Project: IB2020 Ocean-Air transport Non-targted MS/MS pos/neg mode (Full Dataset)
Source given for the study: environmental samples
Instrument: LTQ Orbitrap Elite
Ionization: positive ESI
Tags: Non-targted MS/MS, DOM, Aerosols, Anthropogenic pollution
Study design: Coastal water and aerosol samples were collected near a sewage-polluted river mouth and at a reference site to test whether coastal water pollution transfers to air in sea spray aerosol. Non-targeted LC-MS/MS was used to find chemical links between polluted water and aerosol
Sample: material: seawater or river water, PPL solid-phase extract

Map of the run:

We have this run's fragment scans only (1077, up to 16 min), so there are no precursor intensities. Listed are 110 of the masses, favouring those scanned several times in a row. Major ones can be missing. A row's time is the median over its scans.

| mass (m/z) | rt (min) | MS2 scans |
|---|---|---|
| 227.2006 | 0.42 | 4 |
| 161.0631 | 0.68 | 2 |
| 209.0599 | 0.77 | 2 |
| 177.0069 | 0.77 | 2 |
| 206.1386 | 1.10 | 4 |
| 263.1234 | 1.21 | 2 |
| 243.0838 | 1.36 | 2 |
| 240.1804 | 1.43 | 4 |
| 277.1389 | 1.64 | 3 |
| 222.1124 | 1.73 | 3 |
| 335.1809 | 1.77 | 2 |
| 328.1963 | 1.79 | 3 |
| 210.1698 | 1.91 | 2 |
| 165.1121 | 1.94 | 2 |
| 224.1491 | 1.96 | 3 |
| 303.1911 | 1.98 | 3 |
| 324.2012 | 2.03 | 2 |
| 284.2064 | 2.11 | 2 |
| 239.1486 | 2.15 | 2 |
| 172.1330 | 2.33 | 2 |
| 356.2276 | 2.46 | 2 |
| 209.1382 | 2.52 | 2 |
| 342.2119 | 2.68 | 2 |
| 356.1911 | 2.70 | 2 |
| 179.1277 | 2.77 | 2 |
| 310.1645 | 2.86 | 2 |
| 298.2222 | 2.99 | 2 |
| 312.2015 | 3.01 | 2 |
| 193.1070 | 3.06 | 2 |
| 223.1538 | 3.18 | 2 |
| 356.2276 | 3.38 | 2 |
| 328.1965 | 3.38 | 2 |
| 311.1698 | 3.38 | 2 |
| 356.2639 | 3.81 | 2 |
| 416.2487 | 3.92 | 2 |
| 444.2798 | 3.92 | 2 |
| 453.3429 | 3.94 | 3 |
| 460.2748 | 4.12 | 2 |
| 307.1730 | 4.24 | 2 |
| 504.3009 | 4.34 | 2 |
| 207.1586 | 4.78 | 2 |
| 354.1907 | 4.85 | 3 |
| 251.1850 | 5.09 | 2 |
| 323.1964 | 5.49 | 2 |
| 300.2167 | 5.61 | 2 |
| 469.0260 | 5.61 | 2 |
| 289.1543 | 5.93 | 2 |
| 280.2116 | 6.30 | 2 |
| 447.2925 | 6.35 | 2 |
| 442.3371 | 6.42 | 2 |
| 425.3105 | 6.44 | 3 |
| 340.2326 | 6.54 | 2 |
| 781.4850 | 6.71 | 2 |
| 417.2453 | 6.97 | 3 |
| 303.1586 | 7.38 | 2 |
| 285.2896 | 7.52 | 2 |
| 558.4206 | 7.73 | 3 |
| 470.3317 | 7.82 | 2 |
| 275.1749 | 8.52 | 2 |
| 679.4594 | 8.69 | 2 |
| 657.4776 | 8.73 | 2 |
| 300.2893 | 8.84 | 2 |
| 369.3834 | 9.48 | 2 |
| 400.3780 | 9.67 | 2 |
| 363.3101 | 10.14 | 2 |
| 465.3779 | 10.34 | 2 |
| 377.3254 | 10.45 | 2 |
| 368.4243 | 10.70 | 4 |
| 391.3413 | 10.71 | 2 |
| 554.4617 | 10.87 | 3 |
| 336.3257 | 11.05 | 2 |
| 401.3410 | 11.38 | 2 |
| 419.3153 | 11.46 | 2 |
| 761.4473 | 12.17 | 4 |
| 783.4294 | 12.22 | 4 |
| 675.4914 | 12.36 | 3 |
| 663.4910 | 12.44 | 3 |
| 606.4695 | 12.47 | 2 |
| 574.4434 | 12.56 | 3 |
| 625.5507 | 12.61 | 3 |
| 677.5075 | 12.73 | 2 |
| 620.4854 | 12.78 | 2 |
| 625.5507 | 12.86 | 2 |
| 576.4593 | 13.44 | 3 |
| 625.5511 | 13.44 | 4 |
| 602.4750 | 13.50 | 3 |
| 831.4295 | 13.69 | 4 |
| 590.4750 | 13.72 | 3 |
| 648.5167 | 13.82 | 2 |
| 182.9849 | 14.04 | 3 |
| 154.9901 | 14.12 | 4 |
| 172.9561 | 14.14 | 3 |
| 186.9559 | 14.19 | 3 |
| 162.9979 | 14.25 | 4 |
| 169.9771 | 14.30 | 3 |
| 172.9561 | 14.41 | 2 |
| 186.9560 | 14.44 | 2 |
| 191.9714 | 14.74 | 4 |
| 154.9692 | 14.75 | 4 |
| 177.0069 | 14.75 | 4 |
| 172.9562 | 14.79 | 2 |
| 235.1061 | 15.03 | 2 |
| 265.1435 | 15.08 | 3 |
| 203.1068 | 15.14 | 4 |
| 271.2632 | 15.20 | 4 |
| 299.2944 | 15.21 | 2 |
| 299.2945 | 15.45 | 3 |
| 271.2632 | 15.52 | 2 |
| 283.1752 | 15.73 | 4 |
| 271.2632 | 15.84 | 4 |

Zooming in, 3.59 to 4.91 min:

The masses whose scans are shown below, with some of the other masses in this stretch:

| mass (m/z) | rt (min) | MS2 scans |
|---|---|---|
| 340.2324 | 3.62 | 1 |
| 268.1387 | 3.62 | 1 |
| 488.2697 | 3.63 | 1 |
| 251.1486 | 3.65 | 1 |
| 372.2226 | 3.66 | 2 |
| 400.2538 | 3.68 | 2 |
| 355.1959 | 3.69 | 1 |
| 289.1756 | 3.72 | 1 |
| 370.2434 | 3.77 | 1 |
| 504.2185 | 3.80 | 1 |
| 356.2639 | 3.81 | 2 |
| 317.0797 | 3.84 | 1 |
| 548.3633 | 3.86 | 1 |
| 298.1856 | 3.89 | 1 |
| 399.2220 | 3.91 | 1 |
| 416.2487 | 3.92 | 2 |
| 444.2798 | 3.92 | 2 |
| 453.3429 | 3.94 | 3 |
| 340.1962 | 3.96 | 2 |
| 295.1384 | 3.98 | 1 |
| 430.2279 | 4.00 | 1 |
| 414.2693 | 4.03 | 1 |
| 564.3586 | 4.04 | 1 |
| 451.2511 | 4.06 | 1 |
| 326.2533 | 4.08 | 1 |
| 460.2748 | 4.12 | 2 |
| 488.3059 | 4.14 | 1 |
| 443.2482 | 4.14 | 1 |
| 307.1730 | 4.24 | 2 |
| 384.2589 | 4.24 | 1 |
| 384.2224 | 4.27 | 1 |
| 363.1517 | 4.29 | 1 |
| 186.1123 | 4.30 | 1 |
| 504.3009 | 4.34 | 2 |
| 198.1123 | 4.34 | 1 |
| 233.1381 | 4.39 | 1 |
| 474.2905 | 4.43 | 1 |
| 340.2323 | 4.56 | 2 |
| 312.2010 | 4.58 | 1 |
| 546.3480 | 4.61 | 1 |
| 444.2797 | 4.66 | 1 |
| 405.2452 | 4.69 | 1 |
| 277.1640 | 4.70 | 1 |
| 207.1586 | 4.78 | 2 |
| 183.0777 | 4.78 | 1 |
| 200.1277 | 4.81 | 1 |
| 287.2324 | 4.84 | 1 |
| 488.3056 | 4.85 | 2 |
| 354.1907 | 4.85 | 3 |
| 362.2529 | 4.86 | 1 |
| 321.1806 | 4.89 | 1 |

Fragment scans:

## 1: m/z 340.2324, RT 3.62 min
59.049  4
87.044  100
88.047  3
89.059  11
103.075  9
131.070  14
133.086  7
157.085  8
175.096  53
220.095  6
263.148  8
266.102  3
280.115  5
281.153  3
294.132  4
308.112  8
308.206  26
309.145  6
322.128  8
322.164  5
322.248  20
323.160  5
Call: Tentative composition C15H34NO7+. This scan alone may not settle the call. Estimated probability 0.75.
Peak assignments: 308.206 C14H30NO6+ loss of CH4O; 263.148 C12H23O6+; 175.096 C8H15O4+; 157.085 C8H13O3+; 133.086 C6H13O3+; 131.070 C6H11O3+; 103.075 C5H11O2+; 89.059 C4H9O2+; 87.044 C4H7O2+

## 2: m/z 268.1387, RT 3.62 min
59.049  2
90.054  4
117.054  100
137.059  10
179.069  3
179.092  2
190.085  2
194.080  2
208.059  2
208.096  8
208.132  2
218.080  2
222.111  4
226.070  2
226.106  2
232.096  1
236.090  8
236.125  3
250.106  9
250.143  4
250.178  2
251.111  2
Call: Ion C10H22NO7+, likely [M+NH4]+ of C10H18O7; structure open. Estimated probability 0.96.
Peak assignments: 137.059 C8H9O2+; 117.054 C5H9O3+

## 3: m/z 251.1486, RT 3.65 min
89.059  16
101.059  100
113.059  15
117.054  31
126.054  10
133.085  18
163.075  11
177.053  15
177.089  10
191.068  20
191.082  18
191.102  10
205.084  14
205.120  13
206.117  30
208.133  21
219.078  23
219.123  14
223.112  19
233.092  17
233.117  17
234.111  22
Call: By mass alone: 133.085 C6H13O3+, 126.054 C6H8NO2+, 117.054 C5H9O3+, 101.059 C5H9O2+, 89.059 C4H9O2+. Commonly read as 133.085 (polyethylene glycol unit), 89.059 (polyethylene glycol unit), though other structures fit.

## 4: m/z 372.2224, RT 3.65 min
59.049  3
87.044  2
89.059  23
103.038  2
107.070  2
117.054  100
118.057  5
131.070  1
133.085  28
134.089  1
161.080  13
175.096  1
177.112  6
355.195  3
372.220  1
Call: Likely COC(=O)COCCOCCOCCOCCOCCOCCO (C15H30O9, [M+NH4]+). Estimated probability 0.73. Likely class: Carboxylic acids and derivatives.
Peak assignments: 372.220 precursor; 177.112 C8H17O4+; 161.080 C7H13O4+; 133.085 C6H13O3+; 117.054 C5H9O3+; 89.059 C4H9O2+
Chance of each structure for C15H30O9 [M+NH4]+: COC(=O)COCCOCCOCCOCCOCCOCCO 73%; O=C(O)CCOCCOCCOCCOCCOCCOCCO 5%; not listed 22%

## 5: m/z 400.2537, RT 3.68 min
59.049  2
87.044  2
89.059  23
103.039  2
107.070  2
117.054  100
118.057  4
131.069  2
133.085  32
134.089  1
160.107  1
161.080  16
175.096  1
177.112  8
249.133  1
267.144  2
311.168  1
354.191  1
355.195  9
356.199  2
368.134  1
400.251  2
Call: Ion C17H38NO9+, likely [M+NH4]+ of C17H34O9; structure open. Estimated probability 0.87. Likely class: Carboxylic acids and derivatives.
Peak assignments: 400.251 precursor; 355.195 C15H31O9+ loss of C2H7N; 177.112 C8H17O4+; 161.080 C7H13O4+; 133.085 C6H13O3+; 117.054 C5H9O3+; 89.059 C4H9O2+
Chance of each structure for C17H34O9 [M+NH4]+: CCOCCOCCOCCOCCOCCOCCOCC(=O)OC 50%; CCOC(=O)CCOCCOCCOCCOCCOCCOCCO 14%; not listed 36%

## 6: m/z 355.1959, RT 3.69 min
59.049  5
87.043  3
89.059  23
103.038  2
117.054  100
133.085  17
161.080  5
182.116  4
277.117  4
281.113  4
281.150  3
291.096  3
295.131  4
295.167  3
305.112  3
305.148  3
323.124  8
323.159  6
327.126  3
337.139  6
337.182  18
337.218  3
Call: Elutes with scan 4, and the two masses fit one molecule, C15H30O9, as [M+NH4]+ there and [M+H]+ here. So this ion is probably C15H31O9+.
Peak assignments: 161.080 C7H13O4+; 133.085 C6H13O3+; 117.054 C5H9O3+; 89.059 C4H9O2+; 59.049 C3H7O+
Chance of each structure for C15H30O9 [M+H]+: COC(=O)COCCOCCOCCOCCOCCOCCO 38%; O=C(O)CCOCCOCCOCCOCCOCCOCCO 13%; not listed 49%

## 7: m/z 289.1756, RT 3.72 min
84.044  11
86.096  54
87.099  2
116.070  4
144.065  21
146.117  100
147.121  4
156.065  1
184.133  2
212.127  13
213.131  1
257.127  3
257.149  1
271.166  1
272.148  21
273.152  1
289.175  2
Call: Ion C13H25N2O5+, likely [M+H]+ of C13H24N2O5; structure open. Estimated probability 0.99. Likely class: Carboxylic acids and derivatives.
Peak assignments: 289.175 precursor; 272.148 C13H22NO5+ loss of NH3; 212.127 C11H18NO3+ loss of C2H7NO2; 146.117 C7H16NO2+; 144.065 C6H10NO3+; 86.096 C5H12N+; 84.044 C4H6NO+
Chance of each structure for C13H24N2O5 [M+H]+: COC(=O)C(N)CCC(=O)NC(CC(C)C)C(=O)OC (in silico) 13%; not listed 87%

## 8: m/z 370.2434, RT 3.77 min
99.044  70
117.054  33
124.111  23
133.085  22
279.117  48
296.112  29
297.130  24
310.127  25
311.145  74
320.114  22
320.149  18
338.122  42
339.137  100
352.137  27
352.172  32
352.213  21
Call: Tentative composition C16H36NO8+. This ion alone may not settle the call.

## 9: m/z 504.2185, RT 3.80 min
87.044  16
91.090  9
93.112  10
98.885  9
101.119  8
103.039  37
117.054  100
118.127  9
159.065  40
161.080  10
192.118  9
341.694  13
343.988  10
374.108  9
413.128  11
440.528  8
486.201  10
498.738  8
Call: By mass alone: 161.080 C7H13O4+, 159.065 C7H11O4+, 117.054 C5H9O3+, 103.039 C4H7O3+, 87.044 C4H7O2+.

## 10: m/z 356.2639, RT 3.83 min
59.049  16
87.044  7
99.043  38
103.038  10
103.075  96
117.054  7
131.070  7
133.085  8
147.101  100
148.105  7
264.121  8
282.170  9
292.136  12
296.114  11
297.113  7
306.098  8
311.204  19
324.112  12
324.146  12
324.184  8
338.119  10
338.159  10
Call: Tentative composition C16H38NO7+. Estimated probability 0.52.
Peak assignments: 147.101 C7H15O3+; 133.085 C6H13O3+; 131.070 C6H11O3+; 117.054 C5H9O3+; 103.075 C5H11O2+; 103.038 C4H7O3+; 99.043 C5H7O2+; 87.044 C4H7O2+; 59.049 C3H7O+
Chance of each structure for C16H34O7 [M+NH4]+: COCCOCCOCCCCOCCOCCOCCOC 29%; COCCOCCOCCOCCOCCOCCOC(C)C 3%; not listed 68%

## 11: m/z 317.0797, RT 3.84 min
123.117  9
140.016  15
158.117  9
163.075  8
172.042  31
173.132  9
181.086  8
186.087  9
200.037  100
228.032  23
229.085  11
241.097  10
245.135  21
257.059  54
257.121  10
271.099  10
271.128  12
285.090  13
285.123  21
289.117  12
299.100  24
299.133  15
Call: Precursor loses C2H4O2 to 257.059. By mass alone: 158.117 C8H16NO2+, 123.117 C9H15+.

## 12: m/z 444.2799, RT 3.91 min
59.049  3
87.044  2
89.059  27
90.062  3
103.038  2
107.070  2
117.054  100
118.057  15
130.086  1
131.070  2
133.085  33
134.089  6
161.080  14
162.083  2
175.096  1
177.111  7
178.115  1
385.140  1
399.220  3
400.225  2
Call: Ion C19H42NO10+, likely [M+NH4]+ of C19H38O10; structure open. Estimated probability 0.95. Likely class: Carboxylic acids and derivatives.
Peak assignments: 177.111 C8H17O4+; 161.080 C7H13O4+; 133.085 C6H13O3+; 117.054 C5H9O3+; 89.059 C4H9O2+

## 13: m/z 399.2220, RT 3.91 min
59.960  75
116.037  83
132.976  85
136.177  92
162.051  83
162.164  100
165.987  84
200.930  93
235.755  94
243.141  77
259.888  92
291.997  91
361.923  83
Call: The ion is C17H35O10+. This scan alone may not settle the call.

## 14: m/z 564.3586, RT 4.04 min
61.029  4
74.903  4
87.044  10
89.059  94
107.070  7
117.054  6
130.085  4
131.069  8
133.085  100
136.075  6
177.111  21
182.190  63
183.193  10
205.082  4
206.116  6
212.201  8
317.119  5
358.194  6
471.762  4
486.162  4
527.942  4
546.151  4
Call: The ion is C24H54NO13+. Estimated probability 1.00. Likely class: Organooxygen compounds.
Peak assignments: 206.116 C12H16NO2+; 182.190 C12H24N+; 177.111 C8H17O4+; 133.085 C6H13O3+; 131.069 C6H11O3+; 117.054 C5H9O3+; 107.070 C4H11O3+; 89.059 C4H9O2+; 87.044 C4H7O2+; 61.029 C2H5O2+

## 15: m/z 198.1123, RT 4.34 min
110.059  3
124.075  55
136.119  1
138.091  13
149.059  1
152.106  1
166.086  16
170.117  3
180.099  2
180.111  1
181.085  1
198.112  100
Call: Ion C10H16NO3+, likely [M+H]+ of C10H15NO3; structure open. Estimated probability 0.73.
Peak assignments: 198.112 precursor; 170.117 C9H16NO2+ loss of CO; 166.086 C9H12NO2+ loss of CH4O; 138.091 C8H12NO+ loss of C2H4O2; 124.075 C7H10NO+ loss of C3H6O2; 110.059 C6H8NO+ loss of C4H8O2

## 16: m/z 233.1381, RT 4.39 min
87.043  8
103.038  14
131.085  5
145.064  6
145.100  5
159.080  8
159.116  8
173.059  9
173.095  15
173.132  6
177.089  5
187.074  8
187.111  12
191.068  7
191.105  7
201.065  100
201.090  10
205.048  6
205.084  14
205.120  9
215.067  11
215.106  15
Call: By mass alone: 103.038 C4H7O3+, 87.043 C4H7O2+.

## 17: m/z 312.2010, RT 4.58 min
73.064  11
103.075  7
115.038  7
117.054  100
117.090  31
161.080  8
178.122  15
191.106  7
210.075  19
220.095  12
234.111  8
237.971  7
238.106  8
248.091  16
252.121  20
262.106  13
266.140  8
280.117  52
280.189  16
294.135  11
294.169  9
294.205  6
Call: By mass alone: 117.090 C6H13O2+, 103.075 C5H11O2+, 73.064 C4H9O+.

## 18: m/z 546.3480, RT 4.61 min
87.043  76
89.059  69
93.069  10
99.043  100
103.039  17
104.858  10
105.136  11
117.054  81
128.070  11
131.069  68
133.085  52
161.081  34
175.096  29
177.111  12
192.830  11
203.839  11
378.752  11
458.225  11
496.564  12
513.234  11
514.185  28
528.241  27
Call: Ion C24H52NO12+, likely [M+NH4]+ of C24H48O12; structure open. Estimated probability 0.94.
Peak assignments: 177.111 C8H17O4+; 175.096 C8H15O4+; 161.081 C7H13O4+; 133.085 C6H13O3+; 131.069 C6H11O3+; 117.054 C5H9O3+; 103.039 C4H7O3+; 99.043 C5H7O2+; 93.069 C7H9+; 89.059 C4H9O2+; 87.043 C4H7O2+
Chance of each structure for C24H48O12 [M+NH4]+: CCOCCOCCOCCOCCOCCOCCOCCOCCOCCOCCC(=O)OC 15%; CC(C)OC(=O)CCOCCOCCOCCOCCOCCOCCOCCOCCOCCO (in silico) 3%; not listed 82%

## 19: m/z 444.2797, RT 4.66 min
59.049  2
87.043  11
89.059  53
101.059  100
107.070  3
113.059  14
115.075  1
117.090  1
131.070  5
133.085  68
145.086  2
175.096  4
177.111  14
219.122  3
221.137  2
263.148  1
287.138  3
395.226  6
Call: Ion C19H42NO10+, likely [M+NH4]+ of C19H38O10; structure open. Estimated probability 0.99.
Peak assignments: 395.226 C18H35O9+; 177.111 C8H17O4+; 133.085 C6H13O3+; 131.070 C6H11O3+; 113.059 C6H9O2+; 101.059 C5H9O2+; 89.059 C4H9O2+; 87.043 C4H7O2+
Chance of each structure for C19H38O10 [M+NH4]+: COC(=O)CCCOCCOCCOCCOCCOCCOCCOCCO (in silico) 7%; CCOC(=O)CCOCCOCCOCCOCCOCCOCCOCCO 6%; not listed 87%

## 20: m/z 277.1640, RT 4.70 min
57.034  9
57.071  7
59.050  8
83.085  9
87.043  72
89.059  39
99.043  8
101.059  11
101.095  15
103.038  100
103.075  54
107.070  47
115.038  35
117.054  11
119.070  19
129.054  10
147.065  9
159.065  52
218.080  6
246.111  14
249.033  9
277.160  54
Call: Ranked ion formulas (unconfirmed): C13H25O6+, score 0.83. The first would be C13H24O6 as [M+H]+. If C13H25O6+: peaks explained: 159.065 C7H11O4+, 147.065 C6H11O4+, 129.054 C6H9O3+, 119.070 C5H11O3+, 117.054 C5H9O3+, 115.038 C5H7O3+, 107.070 C4H11O3+, 103.075 C5H11O2+, 103.038 C4H7O3+, 101.095 C6H13O+, 101.059 C5H9O2+, 99.043 C5H7O2+, 89.059 C4H9O2+, 87.043 C4H7O2+, 83.085 C6H11+, 59.050 C3H7O+, 57.071 C4H9+, 57.034 C3H5O+.

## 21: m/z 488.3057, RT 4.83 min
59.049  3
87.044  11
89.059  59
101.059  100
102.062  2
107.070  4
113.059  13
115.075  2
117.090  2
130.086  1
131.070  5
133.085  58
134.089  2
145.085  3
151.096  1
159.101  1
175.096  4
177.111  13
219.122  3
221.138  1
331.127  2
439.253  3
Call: Ion C21H46NO11+, likely [M+NH4]+ of C21H42O11; structure open. Estimated probability 0.97.
Peak assignments: 177.111 C8H17O4+; 175.096 C8H15O4+; 133.085 C6H13O3+; 131.070 C6H11O3+; 113.059 C6H9O2+; 101.059 C5H9O2+; 89.059 C4H9O2+; 87.044 C4H7O2+

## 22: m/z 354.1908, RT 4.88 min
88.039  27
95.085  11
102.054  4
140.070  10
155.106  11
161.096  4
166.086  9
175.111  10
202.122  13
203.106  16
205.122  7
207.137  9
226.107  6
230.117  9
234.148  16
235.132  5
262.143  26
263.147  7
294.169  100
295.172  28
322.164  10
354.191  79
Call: Ion C18H28NO6+, likely [M+H]+ of C18H27NO6; structure open. Estimated probability 0.94.
Peak assignments: 354.191 precursor; 322.164 C17H24NO5+ loss of CH4O; 294.169 C16H24NO4+ loss of C2H4O2; 262.143 C15H20NO3+ loss of C3H8O3; 235.132 C14H19O3+; 234.148 C14H20NO2+; 226.107 C11H16NO4+; 207.137 C13H19O2+; 205.122 C13H17O2+; 203.106 C13H15O2+; 202.122 C13H16NO+; 175.111 C12H15O+; 166.086 C9H12NO2+; 161.096 C11H13O+; 155.106 C9H15O2+; 140.070 C7H10NO2+; 102.054 C4H8NO2+; 95.085 C7H11+; 88.039 C3H6NO2+
Chance of each structure for C18H27NO6 [M+H]+: COC(=O)CC1C(C(C)=CC=CC(C)C(=O)OC)CNC1C(=O)OC (in silico) 14%; not listed 86%

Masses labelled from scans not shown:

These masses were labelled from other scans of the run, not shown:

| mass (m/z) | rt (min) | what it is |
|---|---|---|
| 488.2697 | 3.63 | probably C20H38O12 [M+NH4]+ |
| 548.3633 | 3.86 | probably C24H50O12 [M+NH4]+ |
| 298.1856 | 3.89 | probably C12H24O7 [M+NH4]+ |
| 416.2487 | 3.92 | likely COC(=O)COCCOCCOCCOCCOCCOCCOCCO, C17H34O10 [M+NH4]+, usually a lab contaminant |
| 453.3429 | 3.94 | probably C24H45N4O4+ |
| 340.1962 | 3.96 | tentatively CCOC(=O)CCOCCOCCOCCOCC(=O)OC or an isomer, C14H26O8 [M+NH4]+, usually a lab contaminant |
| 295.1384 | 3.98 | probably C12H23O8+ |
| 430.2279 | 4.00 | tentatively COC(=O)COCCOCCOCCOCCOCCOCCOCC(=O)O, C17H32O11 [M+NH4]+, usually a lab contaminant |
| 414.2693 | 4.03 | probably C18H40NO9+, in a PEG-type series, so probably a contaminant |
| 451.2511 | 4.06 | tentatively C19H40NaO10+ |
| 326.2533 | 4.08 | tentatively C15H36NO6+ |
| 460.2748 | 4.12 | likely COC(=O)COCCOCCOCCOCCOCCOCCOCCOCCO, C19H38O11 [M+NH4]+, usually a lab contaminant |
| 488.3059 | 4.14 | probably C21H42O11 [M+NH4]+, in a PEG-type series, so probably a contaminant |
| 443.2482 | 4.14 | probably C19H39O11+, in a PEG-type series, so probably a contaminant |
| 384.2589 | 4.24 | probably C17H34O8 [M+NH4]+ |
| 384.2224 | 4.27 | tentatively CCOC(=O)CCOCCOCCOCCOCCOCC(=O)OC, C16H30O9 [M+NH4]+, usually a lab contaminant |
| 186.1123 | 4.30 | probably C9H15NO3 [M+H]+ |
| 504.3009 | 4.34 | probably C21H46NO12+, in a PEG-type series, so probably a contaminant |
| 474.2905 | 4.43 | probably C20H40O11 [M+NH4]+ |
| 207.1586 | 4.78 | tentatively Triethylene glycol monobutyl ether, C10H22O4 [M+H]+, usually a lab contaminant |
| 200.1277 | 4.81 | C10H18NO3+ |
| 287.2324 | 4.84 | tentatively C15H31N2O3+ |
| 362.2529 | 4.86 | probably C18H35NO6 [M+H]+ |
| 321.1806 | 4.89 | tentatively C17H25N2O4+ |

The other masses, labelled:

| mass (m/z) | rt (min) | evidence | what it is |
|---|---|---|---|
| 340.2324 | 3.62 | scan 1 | tentatively C15H34NO7+ |
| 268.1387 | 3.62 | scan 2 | probably C10H18O7 [M+NH4]+ |
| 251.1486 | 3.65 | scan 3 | no label |
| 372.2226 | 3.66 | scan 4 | likely COC(=O)COCCOCCOCCOCCOCCOCCO, C15H30O9 [M+NH4]+, usually a lab contaminant |
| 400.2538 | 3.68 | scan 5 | probably C17H34O9 [M+NH4]+, in a PEG-type series, so probably a contaminant |
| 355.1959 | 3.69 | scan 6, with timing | probably [M+H]+ of the molecule that gives 372.2226 (likely COC(=O)COCCOCCOCCOCCOCCOCCO), usually a lab contaminant |
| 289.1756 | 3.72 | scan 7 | probably C13H24N2O5 [M+H]+ |
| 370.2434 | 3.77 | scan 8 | tentatively C16H36NO8+, in a PEG-type series, so probably a contaminant |
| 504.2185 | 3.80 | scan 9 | no label |
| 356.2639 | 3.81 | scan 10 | tentatively C16H38NO7+ |
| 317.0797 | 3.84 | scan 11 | no label |
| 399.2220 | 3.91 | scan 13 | probably C17H35O10+, in a PEG-type series, so probably a contaminant |
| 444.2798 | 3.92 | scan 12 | probably C19H38O10 [M+NH4]+, in a PEG-type series, so probably a contaminant |
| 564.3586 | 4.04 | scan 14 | C24H54NO13+ |
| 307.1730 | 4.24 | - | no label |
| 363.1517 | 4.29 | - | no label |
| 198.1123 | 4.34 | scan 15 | probably C10H15NO3 [M+H]+ |
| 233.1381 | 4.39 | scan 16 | no label |
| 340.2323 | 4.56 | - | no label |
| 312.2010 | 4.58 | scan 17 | no label |
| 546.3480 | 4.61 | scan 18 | probably C24H48O12 [M+NH4]+ |
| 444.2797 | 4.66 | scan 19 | probably C19H38O10 [M+NH4]+, in a PEG-type series, so probably a contaminant |
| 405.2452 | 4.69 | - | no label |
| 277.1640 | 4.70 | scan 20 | no label |
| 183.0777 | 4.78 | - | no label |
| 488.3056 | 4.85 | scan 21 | probably C21H42O11 [M+NH4]+, in a PEG-type series, so probably a contaminant |
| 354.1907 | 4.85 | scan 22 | probably C18H27NO6 [M+H]+ |

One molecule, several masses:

- At 3.66 min, 2 masses probably come from one molecule, likely COC(=O)COCCOCCOCCOCCOCCOCCO (C15H30O9), usually a lab contaminant: 372.2226 [M+NH4]+ and 355.1959 [M+H]+.